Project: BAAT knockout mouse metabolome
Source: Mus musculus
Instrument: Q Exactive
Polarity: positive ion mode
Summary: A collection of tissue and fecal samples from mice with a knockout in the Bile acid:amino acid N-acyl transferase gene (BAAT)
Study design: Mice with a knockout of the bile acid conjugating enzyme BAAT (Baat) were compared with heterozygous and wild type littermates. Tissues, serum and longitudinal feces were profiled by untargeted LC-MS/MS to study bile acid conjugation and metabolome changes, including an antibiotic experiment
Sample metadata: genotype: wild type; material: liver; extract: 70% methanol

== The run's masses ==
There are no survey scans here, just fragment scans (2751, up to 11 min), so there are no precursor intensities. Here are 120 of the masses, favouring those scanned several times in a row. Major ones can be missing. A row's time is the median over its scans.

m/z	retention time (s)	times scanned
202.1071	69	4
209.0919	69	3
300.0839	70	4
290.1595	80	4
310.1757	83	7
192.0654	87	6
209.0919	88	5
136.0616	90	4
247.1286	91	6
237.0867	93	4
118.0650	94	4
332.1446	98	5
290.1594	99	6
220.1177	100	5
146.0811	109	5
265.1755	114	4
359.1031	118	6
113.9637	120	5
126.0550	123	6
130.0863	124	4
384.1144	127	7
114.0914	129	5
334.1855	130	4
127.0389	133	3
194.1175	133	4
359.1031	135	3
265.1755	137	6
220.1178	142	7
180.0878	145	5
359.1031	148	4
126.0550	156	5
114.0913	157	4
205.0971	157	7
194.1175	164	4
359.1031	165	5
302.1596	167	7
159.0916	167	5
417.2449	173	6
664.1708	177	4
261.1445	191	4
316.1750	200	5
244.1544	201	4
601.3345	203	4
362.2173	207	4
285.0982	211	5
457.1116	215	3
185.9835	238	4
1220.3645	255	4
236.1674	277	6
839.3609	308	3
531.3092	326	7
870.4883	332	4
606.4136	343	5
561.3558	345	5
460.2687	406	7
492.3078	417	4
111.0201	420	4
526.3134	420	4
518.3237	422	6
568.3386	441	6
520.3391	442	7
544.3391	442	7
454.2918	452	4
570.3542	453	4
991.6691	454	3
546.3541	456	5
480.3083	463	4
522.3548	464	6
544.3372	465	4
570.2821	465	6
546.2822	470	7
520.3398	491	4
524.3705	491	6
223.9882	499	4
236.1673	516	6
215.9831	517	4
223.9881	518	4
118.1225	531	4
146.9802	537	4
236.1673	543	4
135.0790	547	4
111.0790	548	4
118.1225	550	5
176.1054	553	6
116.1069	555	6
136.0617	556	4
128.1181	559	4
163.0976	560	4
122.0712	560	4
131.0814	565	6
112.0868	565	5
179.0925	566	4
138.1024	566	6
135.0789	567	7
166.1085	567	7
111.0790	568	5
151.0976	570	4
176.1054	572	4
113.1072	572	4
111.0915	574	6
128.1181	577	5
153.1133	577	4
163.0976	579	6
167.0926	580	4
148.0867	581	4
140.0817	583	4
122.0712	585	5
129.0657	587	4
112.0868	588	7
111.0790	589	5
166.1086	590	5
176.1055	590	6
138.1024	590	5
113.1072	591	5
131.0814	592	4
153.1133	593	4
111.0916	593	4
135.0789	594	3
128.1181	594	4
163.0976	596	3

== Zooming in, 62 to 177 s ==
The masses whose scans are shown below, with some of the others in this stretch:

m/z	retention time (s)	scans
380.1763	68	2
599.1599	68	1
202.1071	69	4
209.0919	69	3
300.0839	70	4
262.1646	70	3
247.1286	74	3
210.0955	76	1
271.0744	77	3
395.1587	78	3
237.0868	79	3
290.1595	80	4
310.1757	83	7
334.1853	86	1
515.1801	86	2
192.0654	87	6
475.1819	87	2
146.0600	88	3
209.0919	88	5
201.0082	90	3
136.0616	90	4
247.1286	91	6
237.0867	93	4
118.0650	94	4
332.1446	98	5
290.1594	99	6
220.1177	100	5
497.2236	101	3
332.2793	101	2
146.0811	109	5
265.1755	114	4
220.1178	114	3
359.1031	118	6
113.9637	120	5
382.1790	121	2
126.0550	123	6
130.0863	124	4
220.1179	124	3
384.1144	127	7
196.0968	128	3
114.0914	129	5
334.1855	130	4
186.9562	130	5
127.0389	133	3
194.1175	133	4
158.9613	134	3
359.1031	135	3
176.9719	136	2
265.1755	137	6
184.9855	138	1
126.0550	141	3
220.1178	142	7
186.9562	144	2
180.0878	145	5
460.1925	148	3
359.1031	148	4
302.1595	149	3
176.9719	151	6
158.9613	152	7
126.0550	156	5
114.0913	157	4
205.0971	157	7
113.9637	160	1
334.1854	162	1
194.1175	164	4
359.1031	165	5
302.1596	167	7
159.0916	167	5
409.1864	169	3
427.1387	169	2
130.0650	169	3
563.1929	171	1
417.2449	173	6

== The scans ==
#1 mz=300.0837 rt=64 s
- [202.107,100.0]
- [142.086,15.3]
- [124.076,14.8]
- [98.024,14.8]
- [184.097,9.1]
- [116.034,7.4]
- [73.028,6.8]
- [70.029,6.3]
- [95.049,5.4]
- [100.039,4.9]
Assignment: Mass differences fit H3PO4 to 202.107. [M+H]+ of C9H18NO8P, probably Phosphopantothenic acid, CC(C)(COP(=O)(O)O)C(O)C(=O)NCCC(=O)O. Estimated probability 0.82.
Ranked candidates for C9H18NO8P [M+H]+:
  Phosphopantothenic acid, CC(C)(COP(=O)(O)O)C(O)C(=O)NCCC(=O)O (82%)
  not listed (18%)

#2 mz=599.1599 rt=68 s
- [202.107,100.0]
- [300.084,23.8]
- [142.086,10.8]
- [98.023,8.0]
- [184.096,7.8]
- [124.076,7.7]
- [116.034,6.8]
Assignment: Appears at about the same time as scan 1, and the two masses fit one molecule, C9H18NO8P, as [M+H]+ there and [2M+H]+ here. [2M+H]+ of C9H18NO8P; best candidate, uncertain: Phosphopantothenic acid, CC(C)(COP(=O)(O)O)C(O)C(=O)NCCC(=O)O. This ion alone may not settle the call. Estimated probability 0.69.

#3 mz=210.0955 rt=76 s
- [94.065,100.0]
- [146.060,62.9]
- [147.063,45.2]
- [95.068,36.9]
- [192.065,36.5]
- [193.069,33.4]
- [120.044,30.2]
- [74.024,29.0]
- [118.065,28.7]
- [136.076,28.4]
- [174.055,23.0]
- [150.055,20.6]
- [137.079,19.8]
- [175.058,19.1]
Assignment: Mass differences fit NH3 to 193.069, H2O + NH3 to 175.058. Kynurenine, Nc1ccccc1C(=O)CC(N)C(=O)O; C10H12N2O3, [M+H]+. No standard was run. The selected precursor is its M+1 isotope peak. Estimated probability 0.93.

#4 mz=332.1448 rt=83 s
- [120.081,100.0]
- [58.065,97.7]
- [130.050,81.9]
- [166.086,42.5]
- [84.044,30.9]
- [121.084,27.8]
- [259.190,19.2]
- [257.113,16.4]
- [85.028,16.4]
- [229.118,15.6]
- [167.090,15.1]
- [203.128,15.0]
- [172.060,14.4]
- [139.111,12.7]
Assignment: C13H22N3O7+; most likely C13H21N3O7 as [M+H]+. No structure assigned. Estimated probability 0.93.

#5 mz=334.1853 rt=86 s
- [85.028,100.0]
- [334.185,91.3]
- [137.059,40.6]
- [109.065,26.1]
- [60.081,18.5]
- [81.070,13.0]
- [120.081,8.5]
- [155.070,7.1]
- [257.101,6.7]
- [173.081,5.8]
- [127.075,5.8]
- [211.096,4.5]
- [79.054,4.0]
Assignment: The ion is C15H28NO7+. Estimated probability 1.00. Class: Fatty Acyls.

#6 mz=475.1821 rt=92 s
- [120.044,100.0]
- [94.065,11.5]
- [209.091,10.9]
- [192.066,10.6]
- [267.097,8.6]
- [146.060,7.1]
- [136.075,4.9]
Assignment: Small ions: 94.065 C6H8N+. Tentative formulas, best first: C22H27N4O8+, score 0.11. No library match.

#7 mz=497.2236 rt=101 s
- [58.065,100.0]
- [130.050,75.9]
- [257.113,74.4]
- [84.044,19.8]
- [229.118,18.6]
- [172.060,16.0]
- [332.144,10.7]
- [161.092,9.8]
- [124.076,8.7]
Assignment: Small ions: 172.060 C7H10NO4+, 161.092 C6H13N2O3+, 130.050 C5H8NO3+, 84.044 C4H6NO+, 58.065 C3H8N+. Possible markers: 84.044 (glutamate or glutamine fragment). Tentative formulas, best first: C22H33N4O9+, score 0.24. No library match.

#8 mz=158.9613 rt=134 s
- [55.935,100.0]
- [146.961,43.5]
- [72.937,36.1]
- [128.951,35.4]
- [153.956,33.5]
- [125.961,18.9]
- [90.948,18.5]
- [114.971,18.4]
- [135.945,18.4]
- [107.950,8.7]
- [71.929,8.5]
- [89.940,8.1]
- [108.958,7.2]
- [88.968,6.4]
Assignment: Likely salt cluster ion. Estimated probability 0.80.

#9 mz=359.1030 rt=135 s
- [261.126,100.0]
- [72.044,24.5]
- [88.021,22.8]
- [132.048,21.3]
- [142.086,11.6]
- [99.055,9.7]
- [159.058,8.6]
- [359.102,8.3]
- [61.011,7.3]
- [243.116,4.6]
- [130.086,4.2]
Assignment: Mass differences fit H3PO4 to 261.126. Fragment formulas: 261.126 C11H21N2O3S+, 72.044 C3H6NO+. [M+H]+ of C11H23N2O7PS, probably Phosphopantetheine, CC(C)(COP(=O)(O)O)C(O)C(=O)NCCC(=O)NCCS. Estimated probability 0.80. Class: Organic phosphoric acids and derivatives.
Ranked candidates for C11H23N2O7PS [M+H]+:
  Phosphopantetheine, CC(C)(COP(=O)(O)O)C(O)C(=O)NCCC(=O)NCCS (80%)
  not listed (20%)

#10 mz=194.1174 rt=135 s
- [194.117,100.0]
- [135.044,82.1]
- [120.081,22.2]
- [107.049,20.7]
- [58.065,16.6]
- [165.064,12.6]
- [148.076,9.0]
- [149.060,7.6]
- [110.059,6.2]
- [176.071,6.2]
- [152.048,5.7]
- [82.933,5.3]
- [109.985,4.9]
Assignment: Mass differences fit C2H6O to 148.076, C3H9N to 135.044. [M]+ of C11H16NO2; best candidate, uncertain: (4-carboxyphenyl)methyl-trimethylazanium, C[N+](C)(C)Cc1ccc(C(=O)O)cc1. Estimated probability 0.53.
Ranked candidates for C11H16NO2 [M]+:
  (4-carboxyphenyl)methyl-trimethylazanium, C[N+](C)(C)Cc1ccc(C(=O)O)cc1 (53%)
  (3-carboxyphenyl)methyl-trimethylazanium, C[N+](C)(C)Cc1cccc(C(=O)O)c1 (6%)
  not listed (41%)

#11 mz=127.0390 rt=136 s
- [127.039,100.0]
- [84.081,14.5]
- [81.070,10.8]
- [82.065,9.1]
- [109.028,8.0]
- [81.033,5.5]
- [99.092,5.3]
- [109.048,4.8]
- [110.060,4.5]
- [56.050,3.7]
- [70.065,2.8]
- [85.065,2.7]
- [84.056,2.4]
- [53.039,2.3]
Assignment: Mass differences fit H2O to 109.028, CH2O2 to 81.033, C2H2O3 to 53.039. Small ions: 109.028 C6H5O2+, 81.033 C5H5O+, 53.039 C4H5+. No formula scored well. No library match.

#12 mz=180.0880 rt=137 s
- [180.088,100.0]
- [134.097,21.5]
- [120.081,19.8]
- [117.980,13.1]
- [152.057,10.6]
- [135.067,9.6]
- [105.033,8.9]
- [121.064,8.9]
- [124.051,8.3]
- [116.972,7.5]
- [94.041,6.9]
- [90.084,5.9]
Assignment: Mass differences fit C2H4 to 152.057, CH3NO to 135.067. The ion is C7H10N5O+. A better scan would help confirm this.

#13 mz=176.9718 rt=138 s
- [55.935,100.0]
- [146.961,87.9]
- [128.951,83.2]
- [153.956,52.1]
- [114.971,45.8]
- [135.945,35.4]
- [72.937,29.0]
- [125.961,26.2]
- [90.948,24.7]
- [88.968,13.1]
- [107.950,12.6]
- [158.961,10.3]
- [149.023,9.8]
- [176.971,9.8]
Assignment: Likely inorganic or metal-containing ion. Estimated probability 0.80.

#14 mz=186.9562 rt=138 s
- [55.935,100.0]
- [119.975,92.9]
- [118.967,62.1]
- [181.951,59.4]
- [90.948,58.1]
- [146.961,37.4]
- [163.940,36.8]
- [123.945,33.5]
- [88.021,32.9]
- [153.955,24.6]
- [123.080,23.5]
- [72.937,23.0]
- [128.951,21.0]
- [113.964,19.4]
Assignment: Likely inorganic or metal-containing ion. Estimated probability 0.80.

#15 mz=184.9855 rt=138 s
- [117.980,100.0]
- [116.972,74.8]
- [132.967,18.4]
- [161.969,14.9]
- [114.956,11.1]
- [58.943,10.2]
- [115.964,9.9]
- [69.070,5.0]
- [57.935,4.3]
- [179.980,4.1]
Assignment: Likely inorganic or metal-containing ion. Estimated probability 0.80.

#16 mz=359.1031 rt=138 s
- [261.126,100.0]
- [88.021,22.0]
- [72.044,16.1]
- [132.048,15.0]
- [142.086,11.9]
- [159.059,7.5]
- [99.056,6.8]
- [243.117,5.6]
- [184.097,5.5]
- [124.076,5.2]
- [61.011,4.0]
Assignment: Mass differences fit H3PO4 to 261.126. Peaks explained: 261.126 C11H21N2O3S+, 132.048 C5H10NOS+, 88.021 C3H6NS+, 72.044 C3H6NO+. [M+H]+ of C11H23N2O7PS, probably Phosphopantetheine, CC(C)(COP(=O)(O)O)C(O)C(=O)NCCC(=O)NCCS. Estimated probability 0.80.
Ranked candidates for C11H23N2O7PS [M+H]+:
  Phosphopantetheine, CC(C)(COP(=O)(O)O)C(O)C(=O)NCCC(=O)NCCS (80%)
  not listed (20%)

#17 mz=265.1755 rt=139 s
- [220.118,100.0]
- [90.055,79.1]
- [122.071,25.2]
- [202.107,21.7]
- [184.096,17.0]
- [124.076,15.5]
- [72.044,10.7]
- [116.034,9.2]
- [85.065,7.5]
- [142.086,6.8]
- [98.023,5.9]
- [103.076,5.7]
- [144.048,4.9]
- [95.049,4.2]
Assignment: Mass differences fit C2H7N to 220.118. C11H25N2O5+; most likely C11H21NO5 as [M+NH4]+. No structure assigned. Estimated probability 0.85.
Ranked candidates for C11H21NO5 [M+NH4]+:
  CCOC(=O)CCNC(=O)C(O)C(C)(C)CO (18%)
  CCOCC(C)(C)C(O)C(=O)NCCC(=O)O (4%)
  not listed (78%)

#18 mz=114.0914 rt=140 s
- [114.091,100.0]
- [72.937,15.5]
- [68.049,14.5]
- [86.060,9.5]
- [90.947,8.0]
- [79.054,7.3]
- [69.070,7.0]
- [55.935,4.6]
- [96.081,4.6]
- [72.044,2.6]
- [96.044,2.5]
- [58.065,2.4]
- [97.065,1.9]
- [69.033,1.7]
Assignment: Mass differences fit C2H4 to 86.060, H2O + NH3 to 79.054, CH3NO to 69.070, C2H6O to 68.049. C6H12NO+; most likely C6H11NO as [M+H]+. No structure assigned. Estimated probability 0.73.
Ranked candidates for C6H11NO [M+H]+:
  Caprolactam, OC1=NCCCCC1 (42%)
  cyclopentanecarboxamide, NC(=O)C1CCCC1 (3%)
  2-hydroxyhexanenitrile, CCCCC(O)C#N (3%)
  not listed (52%)

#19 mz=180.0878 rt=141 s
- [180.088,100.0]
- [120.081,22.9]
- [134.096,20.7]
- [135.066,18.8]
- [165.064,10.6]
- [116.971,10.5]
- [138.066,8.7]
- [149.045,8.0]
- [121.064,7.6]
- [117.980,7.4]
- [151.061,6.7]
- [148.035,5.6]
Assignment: Mass differences fit CH5N to 149.045, CH3NO to 135.066. The ion is C7H10N5O+. A better scan would help confirm this.

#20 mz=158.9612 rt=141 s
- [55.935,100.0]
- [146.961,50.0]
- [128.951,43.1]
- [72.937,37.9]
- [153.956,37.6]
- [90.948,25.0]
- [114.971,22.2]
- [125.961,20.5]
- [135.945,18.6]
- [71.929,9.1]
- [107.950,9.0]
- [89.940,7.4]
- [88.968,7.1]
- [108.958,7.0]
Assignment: Likely inorganic or metal-containing ion. Estimated probability 0.80.

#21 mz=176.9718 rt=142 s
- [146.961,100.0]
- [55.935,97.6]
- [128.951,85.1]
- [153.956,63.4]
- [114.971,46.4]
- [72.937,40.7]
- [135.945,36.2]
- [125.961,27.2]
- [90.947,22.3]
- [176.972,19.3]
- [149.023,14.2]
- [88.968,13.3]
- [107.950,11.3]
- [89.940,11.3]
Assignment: Likely inorganic or metal-containing ion. Estimated probability 0.80.

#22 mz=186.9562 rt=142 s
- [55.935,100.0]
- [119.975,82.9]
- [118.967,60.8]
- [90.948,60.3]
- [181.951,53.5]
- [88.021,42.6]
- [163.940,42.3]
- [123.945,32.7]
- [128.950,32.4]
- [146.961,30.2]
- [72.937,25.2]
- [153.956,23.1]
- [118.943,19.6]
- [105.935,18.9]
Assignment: Likely inorganic or metal-containing ion. Estimated probability 0.80.

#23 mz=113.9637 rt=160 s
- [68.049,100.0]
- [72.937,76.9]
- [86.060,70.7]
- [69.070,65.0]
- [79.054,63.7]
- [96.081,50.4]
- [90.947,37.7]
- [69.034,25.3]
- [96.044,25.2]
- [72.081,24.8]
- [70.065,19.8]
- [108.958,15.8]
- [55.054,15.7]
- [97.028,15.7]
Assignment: Probably not a sample metabolite as such: iron adduct ion, FeC2H4NO+. Estimated probability 0.97.

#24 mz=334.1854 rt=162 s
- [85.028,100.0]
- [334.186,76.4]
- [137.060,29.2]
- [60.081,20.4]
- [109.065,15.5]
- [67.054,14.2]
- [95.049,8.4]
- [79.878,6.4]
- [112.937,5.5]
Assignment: Fragment formulas: 137.060 C8H9O2+, 85.028 C4H5O2+. The ion is C15H28NO7+. Estimated probability 1.00.

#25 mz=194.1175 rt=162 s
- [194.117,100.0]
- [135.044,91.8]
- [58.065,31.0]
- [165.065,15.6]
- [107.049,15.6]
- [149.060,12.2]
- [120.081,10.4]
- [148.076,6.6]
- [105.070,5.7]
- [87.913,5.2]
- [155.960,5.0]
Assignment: Mass differences fit C2H7N to 149.060, C3H9N to 135.044. Assigned product ions: 135.044 C8H7O2+, 107.049 C7H7O+, 58.065 C3H8N+. [M]+ of C11H16NO2; best candidate, uncertain: (4-carboxyphenyl)methyl-trimethylazanium, C[N+](C)(C)Cc1ccc(C(=O)O)cc1. Estimated probability 0.55.
Ranked candidates for C11H16NO2 [M]+:
  (4-carboxyphenyl)methyl-trimethylazanium, C[N+](C)(C)Cc1ccc(C(=O)O)cc1 (55%)
  (3-carboxyphenyl)methyl-trimethylazanium, C[N+](C)(C)Cc1cccc(C(=O)O)c1 (6%)
  not listed (39%)

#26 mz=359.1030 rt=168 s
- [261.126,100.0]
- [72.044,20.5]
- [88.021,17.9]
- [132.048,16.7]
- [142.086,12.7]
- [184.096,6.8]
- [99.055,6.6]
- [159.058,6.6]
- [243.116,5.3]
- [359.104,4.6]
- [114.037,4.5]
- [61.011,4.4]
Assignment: Mass differences fit H3PO4 to 261.126. [M+H]+ of C11H23N2O7PS, probably Phosphopantetheine, CC(C)(COP(=O)(O)O)C(O)C(=O)NCCC(=O)NCCS. Estimated probability 0.80. Class: Organic phosphoric acids and derivatives.
Ranked candidates for C11H23N2O7PS [M+H]+:
  Phosphopantetheine, CC(C)(COP(=O)(O)O)C(O)C(=O)NCCC(=O)NCCS (80%)
  not listed (20%)

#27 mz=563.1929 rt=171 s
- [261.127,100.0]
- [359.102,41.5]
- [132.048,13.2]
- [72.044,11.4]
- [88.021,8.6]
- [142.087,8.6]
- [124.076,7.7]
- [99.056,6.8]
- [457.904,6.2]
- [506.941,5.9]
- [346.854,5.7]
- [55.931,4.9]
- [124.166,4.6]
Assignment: Small ions: 124.076 C7H10NO+, 99.056 C4H7N2O+, 72.044 C3H6NO+. No formula scored well. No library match.

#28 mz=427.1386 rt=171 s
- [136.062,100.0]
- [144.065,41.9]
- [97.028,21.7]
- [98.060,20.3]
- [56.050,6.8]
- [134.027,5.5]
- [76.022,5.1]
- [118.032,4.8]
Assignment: C16H23N6O6S+; most likely C16H22N6O6S as [M+H]+. No structure assigned. Estimated probability 0.96.
Ranked candidates for C16H22N6O6S [M+H]+:
  CC(=O)NC(CCSCC1OC(n2cnc3c(N)ncnc32)C(O)C1O)C(=O)O (in silico) (21%)
  not listed (79%)

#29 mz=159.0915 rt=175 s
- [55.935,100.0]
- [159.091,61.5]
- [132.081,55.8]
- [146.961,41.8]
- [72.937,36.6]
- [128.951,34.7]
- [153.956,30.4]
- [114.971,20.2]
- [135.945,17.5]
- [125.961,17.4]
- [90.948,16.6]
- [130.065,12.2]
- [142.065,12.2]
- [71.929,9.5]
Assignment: Likely inorganic or metal-containing ion. Estimated probability 0.80.

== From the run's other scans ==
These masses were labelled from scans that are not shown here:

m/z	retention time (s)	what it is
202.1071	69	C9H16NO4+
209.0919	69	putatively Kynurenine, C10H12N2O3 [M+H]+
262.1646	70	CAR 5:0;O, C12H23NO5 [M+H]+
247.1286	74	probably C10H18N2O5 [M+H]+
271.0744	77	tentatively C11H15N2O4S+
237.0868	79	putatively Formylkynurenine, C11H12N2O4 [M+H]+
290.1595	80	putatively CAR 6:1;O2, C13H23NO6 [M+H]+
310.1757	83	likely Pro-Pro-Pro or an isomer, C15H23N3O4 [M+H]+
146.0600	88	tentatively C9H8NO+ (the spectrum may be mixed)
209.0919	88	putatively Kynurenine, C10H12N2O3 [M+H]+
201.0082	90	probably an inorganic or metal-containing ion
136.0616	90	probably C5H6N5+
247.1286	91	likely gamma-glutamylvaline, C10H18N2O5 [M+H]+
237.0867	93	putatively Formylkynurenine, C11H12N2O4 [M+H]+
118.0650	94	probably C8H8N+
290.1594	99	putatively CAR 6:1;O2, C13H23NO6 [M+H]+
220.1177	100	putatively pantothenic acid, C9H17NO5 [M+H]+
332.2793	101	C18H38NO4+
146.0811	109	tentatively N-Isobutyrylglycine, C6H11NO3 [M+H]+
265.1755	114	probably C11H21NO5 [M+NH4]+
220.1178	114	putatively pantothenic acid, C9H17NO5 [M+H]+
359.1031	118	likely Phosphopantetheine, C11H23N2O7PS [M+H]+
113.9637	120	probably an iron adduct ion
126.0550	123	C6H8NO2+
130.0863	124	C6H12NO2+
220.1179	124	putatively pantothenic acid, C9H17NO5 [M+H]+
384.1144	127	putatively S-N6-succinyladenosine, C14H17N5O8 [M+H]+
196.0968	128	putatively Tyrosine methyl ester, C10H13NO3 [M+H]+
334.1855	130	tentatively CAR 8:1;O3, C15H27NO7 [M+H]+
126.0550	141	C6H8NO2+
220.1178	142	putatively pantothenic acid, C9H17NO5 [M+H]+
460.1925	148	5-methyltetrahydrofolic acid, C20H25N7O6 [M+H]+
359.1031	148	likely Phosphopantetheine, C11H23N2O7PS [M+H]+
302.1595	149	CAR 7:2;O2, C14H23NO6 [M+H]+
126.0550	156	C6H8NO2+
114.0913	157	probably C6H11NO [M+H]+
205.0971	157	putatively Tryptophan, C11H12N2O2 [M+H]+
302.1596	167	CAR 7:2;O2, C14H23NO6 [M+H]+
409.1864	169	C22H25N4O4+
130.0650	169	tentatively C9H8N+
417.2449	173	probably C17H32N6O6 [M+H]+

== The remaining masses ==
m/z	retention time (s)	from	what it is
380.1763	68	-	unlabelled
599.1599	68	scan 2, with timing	probably [2M+H]+ of the molecule that gives 300.0839 (likely Phosphopantothenic acid)
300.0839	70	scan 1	likely Phosphopantothenic acid, C9H18NO8P [M+H]+
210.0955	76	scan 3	perhaps an isotope peak of C10H13N2O3+
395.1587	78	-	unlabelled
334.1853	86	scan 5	C15H28NO7+
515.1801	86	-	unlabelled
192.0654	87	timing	probably [M+H-NH3]+ of the molecule that gives 209.0919 (putatively Kynurenine)
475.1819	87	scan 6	unlabelled
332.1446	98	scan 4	probably C13H21N3O7 [M+H]+
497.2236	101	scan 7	unlabelled
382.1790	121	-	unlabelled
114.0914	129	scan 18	probably C6H11NO [M+H]+
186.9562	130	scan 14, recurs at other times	probably an inorganic or metal-containing ion (perhaps background, or a peak's tail)
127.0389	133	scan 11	unlabelled
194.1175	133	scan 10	tentatively (4-carboxyphenyl)methyl-trimethylazanium, C11H16NO2 [M]+, usually a lab contaminant
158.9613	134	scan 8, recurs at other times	probably a salt cluster ion (perhaps background, or a peak's tail)
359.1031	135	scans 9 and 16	likely Phosphopantetheine, C11H23N2O7PS [M+H]+
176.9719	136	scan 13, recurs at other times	probably an inorganic or metal-containing ion (perhaps background, or a peak's tail)
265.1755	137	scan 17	probably C11H21NO5 [M+NH4]+
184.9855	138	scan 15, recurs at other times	probably an inorganic or metal-containing ion (perhaps background, or a peak's tail)
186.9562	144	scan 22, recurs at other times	probably an inorganic or metal-containing ion (perhaps background, or a peak's tail)
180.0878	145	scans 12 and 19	probably C7H10N5O+
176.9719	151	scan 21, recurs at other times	probably an inorganic or metal-containing ion (perhaps background, or a peak's tail)
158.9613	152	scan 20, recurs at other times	probably an inorganic or metal-containing ion (perhaps background, or a peak's tail)
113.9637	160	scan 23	probably an iron adduct ion
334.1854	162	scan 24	C15H28NO7+
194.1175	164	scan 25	tentatively (4-carboxyphenyl)methyl-trimethylazanium, C11H16NO2 [M]+, usually a lab contaminant
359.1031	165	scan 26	likely Phosphopantetheine, C11H23N2O7PS [M+H]+
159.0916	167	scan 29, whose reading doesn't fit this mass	unlabelled
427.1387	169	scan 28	probably C16H22N6O6S [M+H]+
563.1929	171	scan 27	unlabelled

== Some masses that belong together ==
- At 70 s, 2 masses probably come from one molecule, likely Phosphopantothenic acid (C9H18NO8P): 300.0839 [M+H]+ and 599.1599 [2M+H]+.
- At 88 s, 2 masses probably come from one molecule, putatively Kynurenine (C10H12N2O3): 209.0919 [M+H]+ and 192.0654 [M+H-NH3]+.